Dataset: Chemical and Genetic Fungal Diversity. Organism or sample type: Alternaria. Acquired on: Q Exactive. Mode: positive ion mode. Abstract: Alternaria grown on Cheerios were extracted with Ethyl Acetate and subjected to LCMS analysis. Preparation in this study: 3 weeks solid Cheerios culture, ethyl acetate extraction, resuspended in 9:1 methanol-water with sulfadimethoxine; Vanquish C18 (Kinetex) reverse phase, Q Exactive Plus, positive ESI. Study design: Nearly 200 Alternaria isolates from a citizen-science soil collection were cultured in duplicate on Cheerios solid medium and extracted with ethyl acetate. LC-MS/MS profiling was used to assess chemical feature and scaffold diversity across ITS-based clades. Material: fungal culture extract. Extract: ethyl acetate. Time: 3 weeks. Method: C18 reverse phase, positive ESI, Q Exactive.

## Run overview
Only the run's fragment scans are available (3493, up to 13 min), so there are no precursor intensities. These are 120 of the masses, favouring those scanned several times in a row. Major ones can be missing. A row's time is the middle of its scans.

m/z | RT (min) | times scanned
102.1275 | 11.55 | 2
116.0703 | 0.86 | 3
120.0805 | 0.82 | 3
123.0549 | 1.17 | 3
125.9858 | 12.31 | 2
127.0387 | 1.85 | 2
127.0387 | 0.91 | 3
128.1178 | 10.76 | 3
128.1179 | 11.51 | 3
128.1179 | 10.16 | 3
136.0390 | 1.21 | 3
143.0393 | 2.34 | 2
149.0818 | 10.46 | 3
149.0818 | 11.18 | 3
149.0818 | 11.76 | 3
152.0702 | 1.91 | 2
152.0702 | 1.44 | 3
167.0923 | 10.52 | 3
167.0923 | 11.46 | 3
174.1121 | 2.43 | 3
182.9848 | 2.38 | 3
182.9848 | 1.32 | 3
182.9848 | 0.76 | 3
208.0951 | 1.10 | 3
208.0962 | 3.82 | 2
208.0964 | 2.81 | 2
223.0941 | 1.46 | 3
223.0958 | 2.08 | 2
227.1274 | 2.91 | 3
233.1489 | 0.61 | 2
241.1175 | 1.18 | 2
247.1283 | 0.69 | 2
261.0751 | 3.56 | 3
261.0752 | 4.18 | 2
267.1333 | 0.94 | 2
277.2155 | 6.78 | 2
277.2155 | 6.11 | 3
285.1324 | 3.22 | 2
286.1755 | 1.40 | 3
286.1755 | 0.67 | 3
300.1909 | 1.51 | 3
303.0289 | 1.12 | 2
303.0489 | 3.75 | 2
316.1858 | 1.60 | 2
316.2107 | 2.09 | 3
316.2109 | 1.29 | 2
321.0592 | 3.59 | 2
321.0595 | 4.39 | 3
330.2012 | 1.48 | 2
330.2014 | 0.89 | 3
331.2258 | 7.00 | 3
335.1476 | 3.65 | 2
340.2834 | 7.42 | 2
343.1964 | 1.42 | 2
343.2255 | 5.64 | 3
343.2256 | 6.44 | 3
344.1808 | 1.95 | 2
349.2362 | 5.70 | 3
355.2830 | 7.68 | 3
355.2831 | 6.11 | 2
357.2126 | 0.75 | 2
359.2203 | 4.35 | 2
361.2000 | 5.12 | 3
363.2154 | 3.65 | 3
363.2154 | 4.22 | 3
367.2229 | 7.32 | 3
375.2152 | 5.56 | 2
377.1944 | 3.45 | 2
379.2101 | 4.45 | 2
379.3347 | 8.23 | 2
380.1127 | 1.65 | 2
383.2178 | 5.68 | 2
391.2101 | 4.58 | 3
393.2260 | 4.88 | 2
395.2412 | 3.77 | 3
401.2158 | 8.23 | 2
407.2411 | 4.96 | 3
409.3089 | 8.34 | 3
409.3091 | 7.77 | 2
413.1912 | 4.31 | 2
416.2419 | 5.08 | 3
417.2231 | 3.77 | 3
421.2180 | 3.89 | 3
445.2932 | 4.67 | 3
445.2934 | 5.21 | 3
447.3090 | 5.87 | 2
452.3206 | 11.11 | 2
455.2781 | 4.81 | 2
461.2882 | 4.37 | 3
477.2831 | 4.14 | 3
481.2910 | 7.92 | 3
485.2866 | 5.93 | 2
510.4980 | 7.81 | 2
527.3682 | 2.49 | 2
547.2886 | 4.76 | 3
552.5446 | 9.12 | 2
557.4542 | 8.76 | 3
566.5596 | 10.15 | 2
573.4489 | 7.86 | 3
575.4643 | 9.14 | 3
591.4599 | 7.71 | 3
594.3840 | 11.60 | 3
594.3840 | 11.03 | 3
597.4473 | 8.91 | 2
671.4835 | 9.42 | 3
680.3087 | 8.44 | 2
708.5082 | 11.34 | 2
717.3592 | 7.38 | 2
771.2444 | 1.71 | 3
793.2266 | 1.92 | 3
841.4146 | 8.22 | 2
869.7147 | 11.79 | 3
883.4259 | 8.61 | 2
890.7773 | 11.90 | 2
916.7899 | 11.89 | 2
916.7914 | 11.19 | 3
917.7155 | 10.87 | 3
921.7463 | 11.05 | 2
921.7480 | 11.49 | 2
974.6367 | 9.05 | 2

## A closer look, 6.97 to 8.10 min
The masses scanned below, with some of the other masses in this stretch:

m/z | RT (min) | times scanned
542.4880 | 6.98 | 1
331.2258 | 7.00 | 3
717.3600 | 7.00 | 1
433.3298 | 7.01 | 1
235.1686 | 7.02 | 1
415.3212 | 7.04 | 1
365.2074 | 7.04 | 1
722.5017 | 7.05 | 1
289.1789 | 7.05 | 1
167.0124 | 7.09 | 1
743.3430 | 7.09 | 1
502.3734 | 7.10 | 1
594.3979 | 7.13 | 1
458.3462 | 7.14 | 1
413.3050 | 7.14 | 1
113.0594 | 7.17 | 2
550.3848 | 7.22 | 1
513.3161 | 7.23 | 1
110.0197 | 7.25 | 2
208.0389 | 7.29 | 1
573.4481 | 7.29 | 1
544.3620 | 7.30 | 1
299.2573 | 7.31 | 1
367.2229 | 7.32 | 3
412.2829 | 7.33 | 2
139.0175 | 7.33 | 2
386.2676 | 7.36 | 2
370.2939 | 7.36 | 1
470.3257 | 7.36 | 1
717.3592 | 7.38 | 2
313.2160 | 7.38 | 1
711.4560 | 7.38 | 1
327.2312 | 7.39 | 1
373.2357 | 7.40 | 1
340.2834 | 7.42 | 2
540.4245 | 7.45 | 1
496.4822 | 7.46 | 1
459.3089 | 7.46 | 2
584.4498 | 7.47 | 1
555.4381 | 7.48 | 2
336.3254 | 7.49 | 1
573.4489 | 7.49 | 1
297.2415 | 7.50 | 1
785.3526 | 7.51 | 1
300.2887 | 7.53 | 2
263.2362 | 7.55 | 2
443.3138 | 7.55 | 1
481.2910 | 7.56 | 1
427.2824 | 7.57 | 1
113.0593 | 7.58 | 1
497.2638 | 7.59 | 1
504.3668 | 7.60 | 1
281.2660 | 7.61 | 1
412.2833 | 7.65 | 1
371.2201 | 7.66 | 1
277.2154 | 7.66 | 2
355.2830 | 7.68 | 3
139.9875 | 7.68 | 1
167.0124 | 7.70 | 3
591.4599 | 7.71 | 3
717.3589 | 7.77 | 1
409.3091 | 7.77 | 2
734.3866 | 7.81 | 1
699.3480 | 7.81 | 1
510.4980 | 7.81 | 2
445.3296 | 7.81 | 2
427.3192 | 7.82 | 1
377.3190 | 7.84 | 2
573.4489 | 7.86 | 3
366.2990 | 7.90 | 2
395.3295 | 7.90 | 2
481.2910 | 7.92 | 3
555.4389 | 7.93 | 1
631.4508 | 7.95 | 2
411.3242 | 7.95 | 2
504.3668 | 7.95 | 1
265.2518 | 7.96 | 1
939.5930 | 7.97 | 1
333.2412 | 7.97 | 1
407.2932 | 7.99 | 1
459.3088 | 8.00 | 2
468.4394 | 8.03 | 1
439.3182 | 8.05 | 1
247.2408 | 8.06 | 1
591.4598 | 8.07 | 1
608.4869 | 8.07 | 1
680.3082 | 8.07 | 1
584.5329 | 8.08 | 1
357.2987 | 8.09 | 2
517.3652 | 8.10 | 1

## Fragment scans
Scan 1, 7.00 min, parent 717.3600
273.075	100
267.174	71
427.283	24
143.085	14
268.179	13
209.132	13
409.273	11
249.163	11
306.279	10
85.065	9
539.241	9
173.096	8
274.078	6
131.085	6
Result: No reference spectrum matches. Formula candidates: C34H57N2O12S+, score 0.17. Small ions: 143.085 C11H11+, 131.085 C10H11+, 85.065 C5H9O+.

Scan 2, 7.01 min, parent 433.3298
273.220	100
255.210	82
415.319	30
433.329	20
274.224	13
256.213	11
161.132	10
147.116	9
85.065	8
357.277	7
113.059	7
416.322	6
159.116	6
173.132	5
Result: [M+H]+ of C27H44O4; a weak lead is Barbourgenin, CC1C2C(CC3C4CCC5CC(O)CCC5(C)C4CCC32C)OC12CCC(CO)CO2 or something close to it. Estimated probability 0.50.
Peak formulas, by exact mass:
m/z 85.065 C5H9O+
m/z 113.059 C6H9O2+
m/z 147.116 C11H15+
m/z 159.116 C12H15+
m/z 161.132 C12H17+
m/z 173.132 C13H17+
m/z 255.210 C19H27+
m/z 273.220 C19H29O+
m/z 357.277 C24H37O2+ (loss of C3H8O2)
m/z 415.319 C27H43O3+ (loss of H2O)
m/z 433.329 C27H45O4+ (precursor)

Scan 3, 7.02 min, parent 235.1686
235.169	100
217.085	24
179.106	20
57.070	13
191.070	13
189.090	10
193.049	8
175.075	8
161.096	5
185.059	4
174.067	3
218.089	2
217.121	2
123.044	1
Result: Ion C15H23O2+, likely [M+H]+ of C15H22O2; structure open.

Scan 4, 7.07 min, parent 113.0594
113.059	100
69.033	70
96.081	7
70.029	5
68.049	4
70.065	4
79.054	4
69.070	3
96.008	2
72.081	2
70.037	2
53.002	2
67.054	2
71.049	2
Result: Tentatively (Hydroxyethyl)methacrylate, C=C(C)C(=O)OCCO (C6H10O3, [M+H-H2O]+). Estimated probability 0.67.
Peak formulas, by exact mass:
m/z 69.033 C4H5O+ (loss of C2H4O)
m/z 113.059 C6H9O2+ (precursor)
Possible structures for C6H10O3 [M+H-H2O]+ (probability):
0.67 (Hydroxyethyl)methacrylate, C=C(C)C(=O)OCCO
0.33 something else

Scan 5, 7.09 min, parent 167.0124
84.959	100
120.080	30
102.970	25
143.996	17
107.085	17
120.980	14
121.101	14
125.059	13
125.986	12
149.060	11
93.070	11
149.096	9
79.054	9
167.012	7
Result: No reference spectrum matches. No confident formula.

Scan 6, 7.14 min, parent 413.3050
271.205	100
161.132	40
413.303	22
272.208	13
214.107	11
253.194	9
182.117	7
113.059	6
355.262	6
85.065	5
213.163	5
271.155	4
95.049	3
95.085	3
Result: Ion C27H41O3+, likely [M+H]+ of C27H40O3; structure open. Estimated probability 0.78.
Peak formulas, by exact mass:
m/z 85.065 C5H9O+
m/z 113.059 C6H9O2+
m/z 161.132 C12H17+
m/z 213.163 C16H21+
m/z 253.194 C19H25+
m/z 271.205 C19H27O+
m/z 355.262 C24H35O2+ (loss of C3H6O)
m/z 413.303 C27H41O3+ (precursor)

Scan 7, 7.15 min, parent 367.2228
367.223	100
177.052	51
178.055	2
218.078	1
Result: Best ion formula, uncertain: C22H32NaO3+. Estimated probability 0.81. Class: Prenol lipids.
Peak formulas, by exact mass:
m/z 177.052 C8H10NaO3+
m/z 367.223 C22H32NaO3+ (precursor)
Possible structures for C22H32O3 [M+Na]+ (probability):
0.19 Tricycloalternarene 4a, COC1CCC(=O)C2=C1OC1(C)CC=C(C(C)CCC=C(C)C)C1C2
0.16 Tricycloalternarene 4b, COC1CCC2=C(CC3C(C(C)CCC=C(C)C)=CCC3(C)O2)C1=O
0.65 something else

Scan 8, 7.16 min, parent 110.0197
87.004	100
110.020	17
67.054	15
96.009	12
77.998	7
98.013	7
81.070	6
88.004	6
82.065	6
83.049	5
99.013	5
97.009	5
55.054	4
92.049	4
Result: Reads as inorganic or metal-containing ion. A better scan would help confirm this. Estimated probability 0.89.

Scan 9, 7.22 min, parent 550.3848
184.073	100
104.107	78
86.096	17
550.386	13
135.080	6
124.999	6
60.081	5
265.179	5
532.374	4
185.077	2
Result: Lipid: LPC 20:1 (C28H56NO7P, [M+H]+). The chain is known only by its carbons and double bonds.
Peak formulas, by exact mass:
m/z 60.081 C3H10N+
m/z 86.096 C5H12N+
m/z 104.107 C5H14NO+
m/z 124.999 C2H6O4P+
m/z 135.080 C9H11O+
m/z 184.073 C5H15NO4P+
m/z 265.179 C16H25O3+
m/z 532.374 C28H55NO6P+ (loss of H2O)
m/z 550.386 C28H57NO7P+ (precursor)

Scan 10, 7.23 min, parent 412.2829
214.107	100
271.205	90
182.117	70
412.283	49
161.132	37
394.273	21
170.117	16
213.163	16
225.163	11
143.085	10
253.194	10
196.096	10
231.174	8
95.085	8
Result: The ion is C26H38NO3+. Estimated probability 0.99. Class: Prenol lipids.
Peak formulas, by exact mass:
m/z 95.085 C7H11+
m/z 143.085 C11H11+
m/z 161.132 C12H17+
m/z 170.117 C9H16NO2+
m/z 182.117 C10H16NO2+
m/z 196.096 C10H14NO3+
m/z 213.163 C16H21+
m/z 225.163 C17H21+
m/z 231.174 C16H23O+
m/z 253.194 C19H25+
m/z 271.205 C19H27O+
m/z 394.273 C26H36NO2+ (loss of H2O)
m/z 412.283 C26H38NO3+ (precursor)

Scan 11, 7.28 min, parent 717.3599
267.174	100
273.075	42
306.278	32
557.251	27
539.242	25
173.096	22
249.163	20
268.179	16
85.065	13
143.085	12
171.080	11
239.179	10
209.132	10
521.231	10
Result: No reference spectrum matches. No confident formula. Small ions: 143.085 C11H11+, 85.065 C5H9O+.

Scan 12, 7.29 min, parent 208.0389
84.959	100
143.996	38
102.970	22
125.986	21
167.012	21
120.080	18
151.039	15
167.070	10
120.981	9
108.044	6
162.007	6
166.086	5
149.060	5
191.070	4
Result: Likely calcium adduct ion: CaC7H10N3O2+. Estimated probability 0.63.

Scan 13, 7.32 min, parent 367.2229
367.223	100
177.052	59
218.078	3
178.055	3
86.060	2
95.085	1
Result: Best ion formula, uncertain: C22H32NaO3+. Estimated probability 0.81. Class: Prenol lipids.
Peak formulas, by exact mass:
m/z 177.052 C8H10NaO3+
m/z 367.223 C22H32NaO3+ (precursor)
Possible structures for C22H32O3 [M+Na]+ (probability):
0.19 Tricycloalternarene 4a, COC1CCC(=O)C2=C1OC1(C)CC=C(C(C)CCC=C(C)C)C1C2
0.16 Tricycloalternarene 4b, COC1CCC2=C(CC3C(C(C)CCC=C(C)C)=CCC3(C)O2)C1=O
0.65 something else

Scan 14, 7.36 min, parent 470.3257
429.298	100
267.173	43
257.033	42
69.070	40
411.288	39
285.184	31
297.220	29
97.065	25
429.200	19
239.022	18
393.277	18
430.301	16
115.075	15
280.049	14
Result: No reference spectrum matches. No confident formula. Small ions: 115.075 C6H11O2+, 97.065 C6H9O+, 69.070 C5H9+.

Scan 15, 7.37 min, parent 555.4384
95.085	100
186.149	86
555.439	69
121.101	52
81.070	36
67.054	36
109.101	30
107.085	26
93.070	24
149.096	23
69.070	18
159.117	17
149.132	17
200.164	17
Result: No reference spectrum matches. Formula candidates: C30H60N4O3P+, score 0.19. Small ions: 149.132 C11H17+, 149.096 C10H13O+, 121.101 C9H13+, 109.101 C8H13+, 107.085 C8H11+, 95.085 C7H11+, 93.070 C7H9+, 81.070 C6H9+, 69.070 C5H9+, 67.054 C5H7+.

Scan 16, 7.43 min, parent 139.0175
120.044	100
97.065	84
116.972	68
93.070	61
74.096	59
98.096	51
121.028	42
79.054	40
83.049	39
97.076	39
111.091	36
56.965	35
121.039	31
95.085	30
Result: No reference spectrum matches. No confident formula.

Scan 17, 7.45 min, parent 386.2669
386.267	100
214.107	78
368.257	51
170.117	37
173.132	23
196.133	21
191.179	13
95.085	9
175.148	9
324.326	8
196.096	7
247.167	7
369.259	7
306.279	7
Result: Ion C24H36NO3+, likely [M+H]+ of C24H35NO3; structure open. Estimated probability 0.90.
Peak formulas, by exact mass:
m/z 95.085 C7H11+
m/z 170.117 C9H16NO2+
m/z 173.132 C13H17+
m/z 175.148 C13H19+
m/z 191.179 C14H23+
m/z 196.096 C10H14NO3+
m/z 196.133 C11H18NO2+
m/z 368.257 C24H34NO2+ (loss of H2O)
m/z 386.267 C24H36NO3+ (precursor)

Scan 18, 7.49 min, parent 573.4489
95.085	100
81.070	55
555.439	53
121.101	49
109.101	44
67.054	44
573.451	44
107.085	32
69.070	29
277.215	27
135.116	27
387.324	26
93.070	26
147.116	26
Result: The ion is C36H61O5+. A better scan would help confirm this. Estimated probability 0.92.
Peak formulas, by exact mass:
m/z 67.054 C5H7+
m/z 69.070 C5H9+
m/z 81.070 C6H9+
m/z 93.070 C7H9+
m/z 95.085 C7H11+
m/z 107.085 C8H11+
m/z 109.101 C8H13+
m/z 121.101 C9H13+
m/z 135.116 C10H15+
m/z 147.116 C11H15+
m/z 277.215 C18H29O2+
m/z 387.324 C26H43O2+
m/z 555.439 C36H59O4+ (loss of H2O)
m/z 573.451 C36H61O5+ (precursor)

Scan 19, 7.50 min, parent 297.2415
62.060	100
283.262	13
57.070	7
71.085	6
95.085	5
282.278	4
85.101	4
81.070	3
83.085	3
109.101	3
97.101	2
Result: The ion is C18H33O3+. A better scan would help confirm this. Some main peaks are unassigned, so the spectrum may be mixed.

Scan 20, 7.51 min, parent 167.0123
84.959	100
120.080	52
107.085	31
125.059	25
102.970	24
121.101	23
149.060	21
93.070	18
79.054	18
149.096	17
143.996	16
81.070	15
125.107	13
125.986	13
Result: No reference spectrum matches. No confident formula.

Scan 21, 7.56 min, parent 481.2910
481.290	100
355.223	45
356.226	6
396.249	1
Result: Ion C28H42NaO5+, likely [M+Na]+ of C28H42O5; structure open. Estimated probability 0.84. Class: Prenol lipids.
Peak formulas, by exact mass:
m/z 355.223 C21H32NaO3+
m/z 481.290 C28H42NaO5+ (precursor)

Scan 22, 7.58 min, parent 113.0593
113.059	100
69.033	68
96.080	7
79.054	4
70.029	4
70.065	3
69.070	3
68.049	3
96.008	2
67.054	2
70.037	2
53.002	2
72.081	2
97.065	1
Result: Tentatively (Hydroxyethyl)methacrylate, C=C(C)C(=O)OCCO (C6H10O3, [M+H-H2O]+). Estimated probability 0.67.
Peak formulas, by exact mass:
m/z 69.033 C4H5O+ (loss of C2H4O)
m/z 69.070 C5H9+ (loss of CO2)
m/z 113.059 C6H9O2+ (precursor)
Possible structures for C6H10O3 [M+H-H2O]+ (probability):
0.67 (Hydroxyethyl)methacrylate, C=C(C)C(=O)OCCO
0.33 something else

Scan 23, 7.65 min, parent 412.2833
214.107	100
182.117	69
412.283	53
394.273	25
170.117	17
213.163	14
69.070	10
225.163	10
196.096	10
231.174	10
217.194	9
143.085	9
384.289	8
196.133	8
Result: The ion is C26H38NO3+. Estimated probability 0.99. Class: Prenol lipids.
Peak formulas, by exact mass:
m/z 69.070 C5H9+
m/z 143.085 C11H11+
m/z 170.117 C9H16NO2+
m/z 182.117 C10H16NO2+
m/z 196.096 C10H14NO3+
m/z 196.133 C11H18NO2+
m/z 213.163 C16H21+
m/z 217.194 C16H25+
m/z 225.163 C17H21+
m/z 231.174 C16H23O+
m/z 384.289 C25H38NO2+ (loss of CO)
m/z 394.273 C26H36NO2+ (loss of H2O)
m/z 412.283 C26H38NO3+ (precursor)

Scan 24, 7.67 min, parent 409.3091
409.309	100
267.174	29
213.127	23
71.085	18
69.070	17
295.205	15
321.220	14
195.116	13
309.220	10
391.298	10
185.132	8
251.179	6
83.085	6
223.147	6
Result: Best ion formula, uncertain: C28H41O2+. A better scan would help confirm this. Estimated probability 0.80.
Peak formulas, by exact mass:
m/z 69.070 C5H9+
m/z 71.085 C5H11+
m/z 83.085 C6H11+
m/z 185.132 C14H17+
m/z 195.116 C15H15+
m/z 213.127 C15H17O+
m/z 223.147 C17H19+
m/z 251.179 C19H23+
m/z 267.174 C19H23O+
m/z 295.205 C21H27O+
m/z 309.220 C22H29O+
m/z 321.220 C23H29O+ (loss of C5H12O)
m/z 391.298 C28H39O+ (loss of H2O)
m/z 409.309 C28H41O2+ (precursor)

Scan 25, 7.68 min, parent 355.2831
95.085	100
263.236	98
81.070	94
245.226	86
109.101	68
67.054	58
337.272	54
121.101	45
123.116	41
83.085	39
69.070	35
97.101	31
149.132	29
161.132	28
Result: Ion C21H39O4+, likely [M+H]+ of C21H38O4; structure open. Estimated probability 0.97.
Peak formulas, by exact mass:
m/z 67.054 C5H7+
m/z 69.070 C5H9+
m/z 81.070 C6H9+
m/z 83.085 C6H11+
m/z 95.085 C7H11+
m/z 97.101 C7H13+
m/z 109.101 C8H13+
m/z 121.101 C9H13+
m/z 123.116 C9H15+
m/z 149.132 C11H17+
m/z 161.132 C12H17+
m/z 245.226 C18H29+
m/z 263.236 C18H31O+ (loss of C3H8O3)
m/z 337.272 C21H37O3+ (loss of H2O)

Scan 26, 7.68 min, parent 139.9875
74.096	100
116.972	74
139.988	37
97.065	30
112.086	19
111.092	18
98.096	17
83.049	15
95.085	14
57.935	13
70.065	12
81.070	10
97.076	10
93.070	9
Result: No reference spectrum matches. No confident formula.

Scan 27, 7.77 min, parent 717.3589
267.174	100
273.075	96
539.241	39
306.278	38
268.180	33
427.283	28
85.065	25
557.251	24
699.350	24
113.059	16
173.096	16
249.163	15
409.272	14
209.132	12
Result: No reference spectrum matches. Formula candidates: C41H48F3N4O4+, score 0.77. If right, neutral C41H47F3N4O4, [M+H]+. Under C41H48F3N4O4+: assigned product ions: 699.350 C41H46F3N4O3+, 557.251 C33H32F3N4O+, 539.241 C33H30F3N4+, 306.278 C20H36NO+, 267.174 C19H23O+, 249.163 C19H21+, 209.132 C16H17+, 173.096 C12H13O+, 113.059 C6H9O2+, 85.065 C5H9O+. Neutral losses: H2O to 699.350.

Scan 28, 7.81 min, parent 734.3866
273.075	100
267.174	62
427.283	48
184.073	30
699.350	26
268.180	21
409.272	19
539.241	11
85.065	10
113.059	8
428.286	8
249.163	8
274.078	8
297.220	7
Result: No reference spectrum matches. No confident formula. Neutral losses: H2O + NH3 to 699.350. Small ions: 113.059 C6H9O2+, 85.065 C5H9O+.

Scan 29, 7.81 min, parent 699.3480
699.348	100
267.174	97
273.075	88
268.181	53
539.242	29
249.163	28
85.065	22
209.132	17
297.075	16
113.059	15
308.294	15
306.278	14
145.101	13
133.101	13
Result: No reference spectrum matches. Formula candidates: C37H51N2O11+, score 0.43. Small ions: 145.101 C11H13+, 133.101 C10H13+, 113.059 C6H9O2+, 85.065 C5H9O+.

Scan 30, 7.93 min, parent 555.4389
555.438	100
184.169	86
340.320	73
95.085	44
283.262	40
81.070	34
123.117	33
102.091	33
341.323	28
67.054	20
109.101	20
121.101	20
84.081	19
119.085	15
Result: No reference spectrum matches. No confident formula. Small ions: 123.117 C9H15+, 121.101 C9H13+, 119.085 C9H11+, 109.101 C8H13+, 102.091 C5H12NO+, 95.085 C7H11+, 84.081 C5H10N+, 81.070 C6H9+, 67.054 C5H7+. Possible markers: 84.081 (lysine or pipecolate immonium).

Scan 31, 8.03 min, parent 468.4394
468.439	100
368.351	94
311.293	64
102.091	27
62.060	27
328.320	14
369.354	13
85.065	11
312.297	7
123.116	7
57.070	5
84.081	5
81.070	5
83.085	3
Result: Likely CCCCCCCCCCCCCCCCCC(=O)OCCN1C(C)(C)CC(O)CC1(C)C or a close isomer (C29H57NO3, [M+H]+). Estimated probability 0.71. Class: Fatty Acyls.
Peak formulas, by exact mass:
m/z 57.070 C4H9+
m/z 62.060 C2H8NO+
m/z 81.070 C6H9+
m/z 84.081 C5H10N+
m/z 85.065 C5H9O+
m/z 102.091 C5H12NO+
m/z 123.116 C9H15+
m/z 311.293 C20H39O2+
m/z 328.320 C20H42NO2+
m/z 368.351 C23H46NO2+
m/z 468.439 C29H58NO3+ (precursor)

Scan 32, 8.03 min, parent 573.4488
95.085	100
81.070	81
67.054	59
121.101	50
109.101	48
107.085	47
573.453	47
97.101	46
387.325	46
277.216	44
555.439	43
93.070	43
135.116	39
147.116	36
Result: The ion is C36H61O5+. A better scan would help confirm this. Estimated probability 0.94.
Peak formulas, by exact mass:
m/z 67.054 C5H7+
m/z 81.070 C6H9+
m/z 93.070 C7H9+
m/z 95.085 C7H11+
m/z 97.101 C7H13+
m/z 107.085 C8H11+
m/z 109.101 C8H13+
m/z 121.101 C9H13+
m/z 135.116 C10H15+
m/z 147.116 C11H15+
m/z 277.216 C18H29O2+
m/z 387.325 C26H43O2+
m/z 555.439 C36H59O4+ (loss of H2O)
m/z 573.453 C36H61O5+ (precursor)

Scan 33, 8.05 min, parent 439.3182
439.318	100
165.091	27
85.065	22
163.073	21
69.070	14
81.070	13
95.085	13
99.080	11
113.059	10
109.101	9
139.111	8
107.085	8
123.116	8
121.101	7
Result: Best ion formula, uncertain: C29H43O3+. Estimated probability 0.87. Class: Prenol lipids. A better scan would help confirm this.
Peak formulas, by exact mass:
m/z 69.070 C5H9+
m/z 81.070 C6H9+
m/z 85.065 C5H9O+
m/z 95.085 C7H11+
m/z 99.080 C6H11O+
m/z 107.085 C8H11+
m/z 109.101 C8H13+
m/z 113.059 C6H9O2+
m/z 121.101 C9H13+
m/z 123.116 C9H15+
m/z 139.111 C9H15O+
m/z 165.091 C10H13O2+
m/z 439.318 C29H43O3+ (precursor)
Possible structures (probability):
0.14 CC(C)=CCCC(C)=CCCC(C)=CCCC(C)(O)CCC12OC1(C)C(=O)C(C)=C(C)C2=O as [M+H-H2O]+
0.06 CC(C)=CCCC(C)=CCCC(C)=CCCC(C)(O)CCC1=C(C)C(=O)C2(C)OC2(C)C1=O as [M+H-H2O]+
0.05 CC(C)=CCCC(C)=CCCC(C)=CCCC1(C)CCc2c(C=O)c(O)c(C)c(C)c2O1 as [M+H]+
0.75 something else

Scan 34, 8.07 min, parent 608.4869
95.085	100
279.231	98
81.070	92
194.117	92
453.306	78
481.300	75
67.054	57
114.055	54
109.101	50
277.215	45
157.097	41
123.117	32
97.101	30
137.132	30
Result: Best ion formula, uncertain: C36H66NO6+. A better scan would help confirm this. Estimated probability 0.81.
Peak formulas, by exact mass:
m/z 67.054 C5H7+
m/z 81.070 C6H9+
m/z 95.085 C7H11+
m/z 97.101 C7H13+
m/z 109.101 C8H13+
m/z 114.055 C5H8NO2+
m/z 123.117 C9H15+
m/z 137.132 C10H17+
m/z 194.117 C11H16NO2+
m/z 277.215 C18H29O2+
m/z 279.231 C18H31O2+
m/z 453.306 C25H43NO6+•

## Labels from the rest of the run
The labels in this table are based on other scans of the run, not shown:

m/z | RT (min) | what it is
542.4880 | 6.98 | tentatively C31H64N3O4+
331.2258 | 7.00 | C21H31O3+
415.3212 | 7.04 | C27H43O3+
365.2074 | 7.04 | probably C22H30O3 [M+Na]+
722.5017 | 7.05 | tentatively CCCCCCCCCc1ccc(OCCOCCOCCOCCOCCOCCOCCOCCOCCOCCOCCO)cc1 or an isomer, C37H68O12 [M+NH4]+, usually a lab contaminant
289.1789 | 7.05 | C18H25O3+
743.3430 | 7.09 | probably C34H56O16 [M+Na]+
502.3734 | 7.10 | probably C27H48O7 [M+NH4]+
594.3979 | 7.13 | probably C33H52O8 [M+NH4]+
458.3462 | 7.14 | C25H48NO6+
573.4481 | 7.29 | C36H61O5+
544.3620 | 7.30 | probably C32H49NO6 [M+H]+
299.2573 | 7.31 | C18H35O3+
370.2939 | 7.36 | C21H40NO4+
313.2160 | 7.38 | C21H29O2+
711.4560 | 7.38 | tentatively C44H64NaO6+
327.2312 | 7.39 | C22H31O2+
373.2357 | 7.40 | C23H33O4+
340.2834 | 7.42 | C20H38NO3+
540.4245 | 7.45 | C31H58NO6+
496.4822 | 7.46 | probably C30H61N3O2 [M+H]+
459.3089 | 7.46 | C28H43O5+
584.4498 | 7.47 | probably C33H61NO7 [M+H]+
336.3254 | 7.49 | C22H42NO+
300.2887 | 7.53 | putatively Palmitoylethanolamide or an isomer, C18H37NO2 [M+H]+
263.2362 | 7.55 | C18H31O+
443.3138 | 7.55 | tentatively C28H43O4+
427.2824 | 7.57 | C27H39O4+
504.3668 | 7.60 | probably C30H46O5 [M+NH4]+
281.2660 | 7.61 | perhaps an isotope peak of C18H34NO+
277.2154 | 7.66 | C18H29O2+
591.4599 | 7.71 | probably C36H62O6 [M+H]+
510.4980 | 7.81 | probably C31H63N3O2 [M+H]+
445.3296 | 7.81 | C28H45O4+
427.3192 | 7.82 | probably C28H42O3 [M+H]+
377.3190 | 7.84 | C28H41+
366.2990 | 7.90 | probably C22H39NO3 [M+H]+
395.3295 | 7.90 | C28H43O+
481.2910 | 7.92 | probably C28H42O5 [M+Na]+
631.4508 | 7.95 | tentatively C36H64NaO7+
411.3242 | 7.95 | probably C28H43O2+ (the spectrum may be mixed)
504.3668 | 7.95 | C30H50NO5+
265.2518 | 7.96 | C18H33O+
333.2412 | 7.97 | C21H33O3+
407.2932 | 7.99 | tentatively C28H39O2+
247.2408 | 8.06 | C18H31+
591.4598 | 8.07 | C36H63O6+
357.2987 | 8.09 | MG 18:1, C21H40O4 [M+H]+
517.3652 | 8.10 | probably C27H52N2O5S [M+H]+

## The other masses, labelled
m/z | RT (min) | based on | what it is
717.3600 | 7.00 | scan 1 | unknown
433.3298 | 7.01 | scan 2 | tentatively Barbourgenin or an isomer, C27H44O4 [M+H]+
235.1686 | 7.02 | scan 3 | probably C15H22O2 [M+H]+
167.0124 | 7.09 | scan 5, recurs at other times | unknown (perhaps background, or a peak's tail)
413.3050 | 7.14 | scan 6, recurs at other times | probably C27H40O3 [M+H]+ (perhaps background, or a peak's tail)
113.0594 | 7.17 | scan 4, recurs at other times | tentatively (Hydroxyethyl)methacrylate, C6H10O3 [M+H-H2O]+, usually a lab contaminant (perhaps background, or a peak's tail)
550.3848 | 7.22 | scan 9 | LPC 20:1, C28H56NO7P [M+H]+
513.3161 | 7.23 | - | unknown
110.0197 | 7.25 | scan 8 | probably an inorganic or metal-containing ion
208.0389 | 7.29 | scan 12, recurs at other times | probably a calcium adduct ion (perhaps background, or a peak's tail)
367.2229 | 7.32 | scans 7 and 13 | tentatively C22H32NaO3+
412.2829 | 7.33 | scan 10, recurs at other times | C26H38NO3+ (perhaps background, or a peak's tail)
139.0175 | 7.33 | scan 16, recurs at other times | unknown (perhaps background, or a peak's tail)
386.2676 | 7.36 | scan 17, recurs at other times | probably C24H35NO3 [M+H]+ (perhaps background, or a peak's tail)
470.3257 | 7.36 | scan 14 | unknown
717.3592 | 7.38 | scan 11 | unknown
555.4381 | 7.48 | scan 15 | unknown
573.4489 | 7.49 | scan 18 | probably C36H61O5+
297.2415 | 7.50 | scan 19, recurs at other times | probably C18H33O3+ (the spectrum may be mixed) (perhaps background, or a peak's tail)
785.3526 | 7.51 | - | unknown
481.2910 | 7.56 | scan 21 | probably C28H42O5 [M+Na]+
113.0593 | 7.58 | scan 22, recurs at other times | tentatively (Hydroxyethyl)methacrylate, C6H10O3 [M+H-H2O]+, usually a lab contaminant (perhaps background, or a peak's tail)
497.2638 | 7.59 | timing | probably [M+K]+ of the molecule that gives 481.2910 (C28H42O5)
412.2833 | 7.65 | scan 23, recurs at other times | C26H38NO3+ (perhaps background, or a peak's tail)
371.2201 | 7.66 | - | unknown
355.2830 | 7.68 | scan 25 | probably C21H38O4 [M+H]+
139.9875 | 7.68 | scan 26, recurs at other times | unknown (perhaps background, or a peak's tail)
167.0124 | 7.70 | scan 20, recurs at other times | unknown (perhaps background, or a peak's tail)
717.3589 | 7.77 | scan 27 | unknown
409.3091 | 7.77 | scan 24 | tentatively C28H41O2+
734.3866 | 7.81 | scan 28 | unknown
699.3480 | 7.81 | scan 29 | unknown
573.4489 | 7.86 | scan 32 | probably C36H61O5+
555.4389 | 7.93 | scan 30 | unknown
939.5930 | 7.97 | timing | probably [2M+Na]+ of the molecule that gives 481.2910 (C28H42O5)
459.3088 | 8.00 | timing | probably [M+H]+ of the molecule that gives 481.2910 (C28H42O5)
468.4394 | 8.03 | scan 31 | likely CCCCCCCCCCCCCCCCCC(=O)OCCN1C(C)(C)CC(O)CC1(C)C or an isomer, C29H57NO3 [M+H]+, usually a lab contaminant
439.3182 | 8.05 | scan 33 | tentatively C29H43O3+
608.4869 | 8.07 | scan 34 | tentatively C36H66NO6+
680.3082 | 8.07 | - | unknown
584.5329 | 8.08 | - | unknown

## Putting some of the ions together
- At 7.56 min, 2 masses probably come from one molecule, C28H42O5: 481.2910 [M+Na]+ and 497.2638 [M+K]+.
- At 7.92 min, 3 masses probably come from one molecule, C28H42O5: 481.2910 [M+Na]+, 459.3088 [M+H]+ and 939.5930 [2M+Na]+.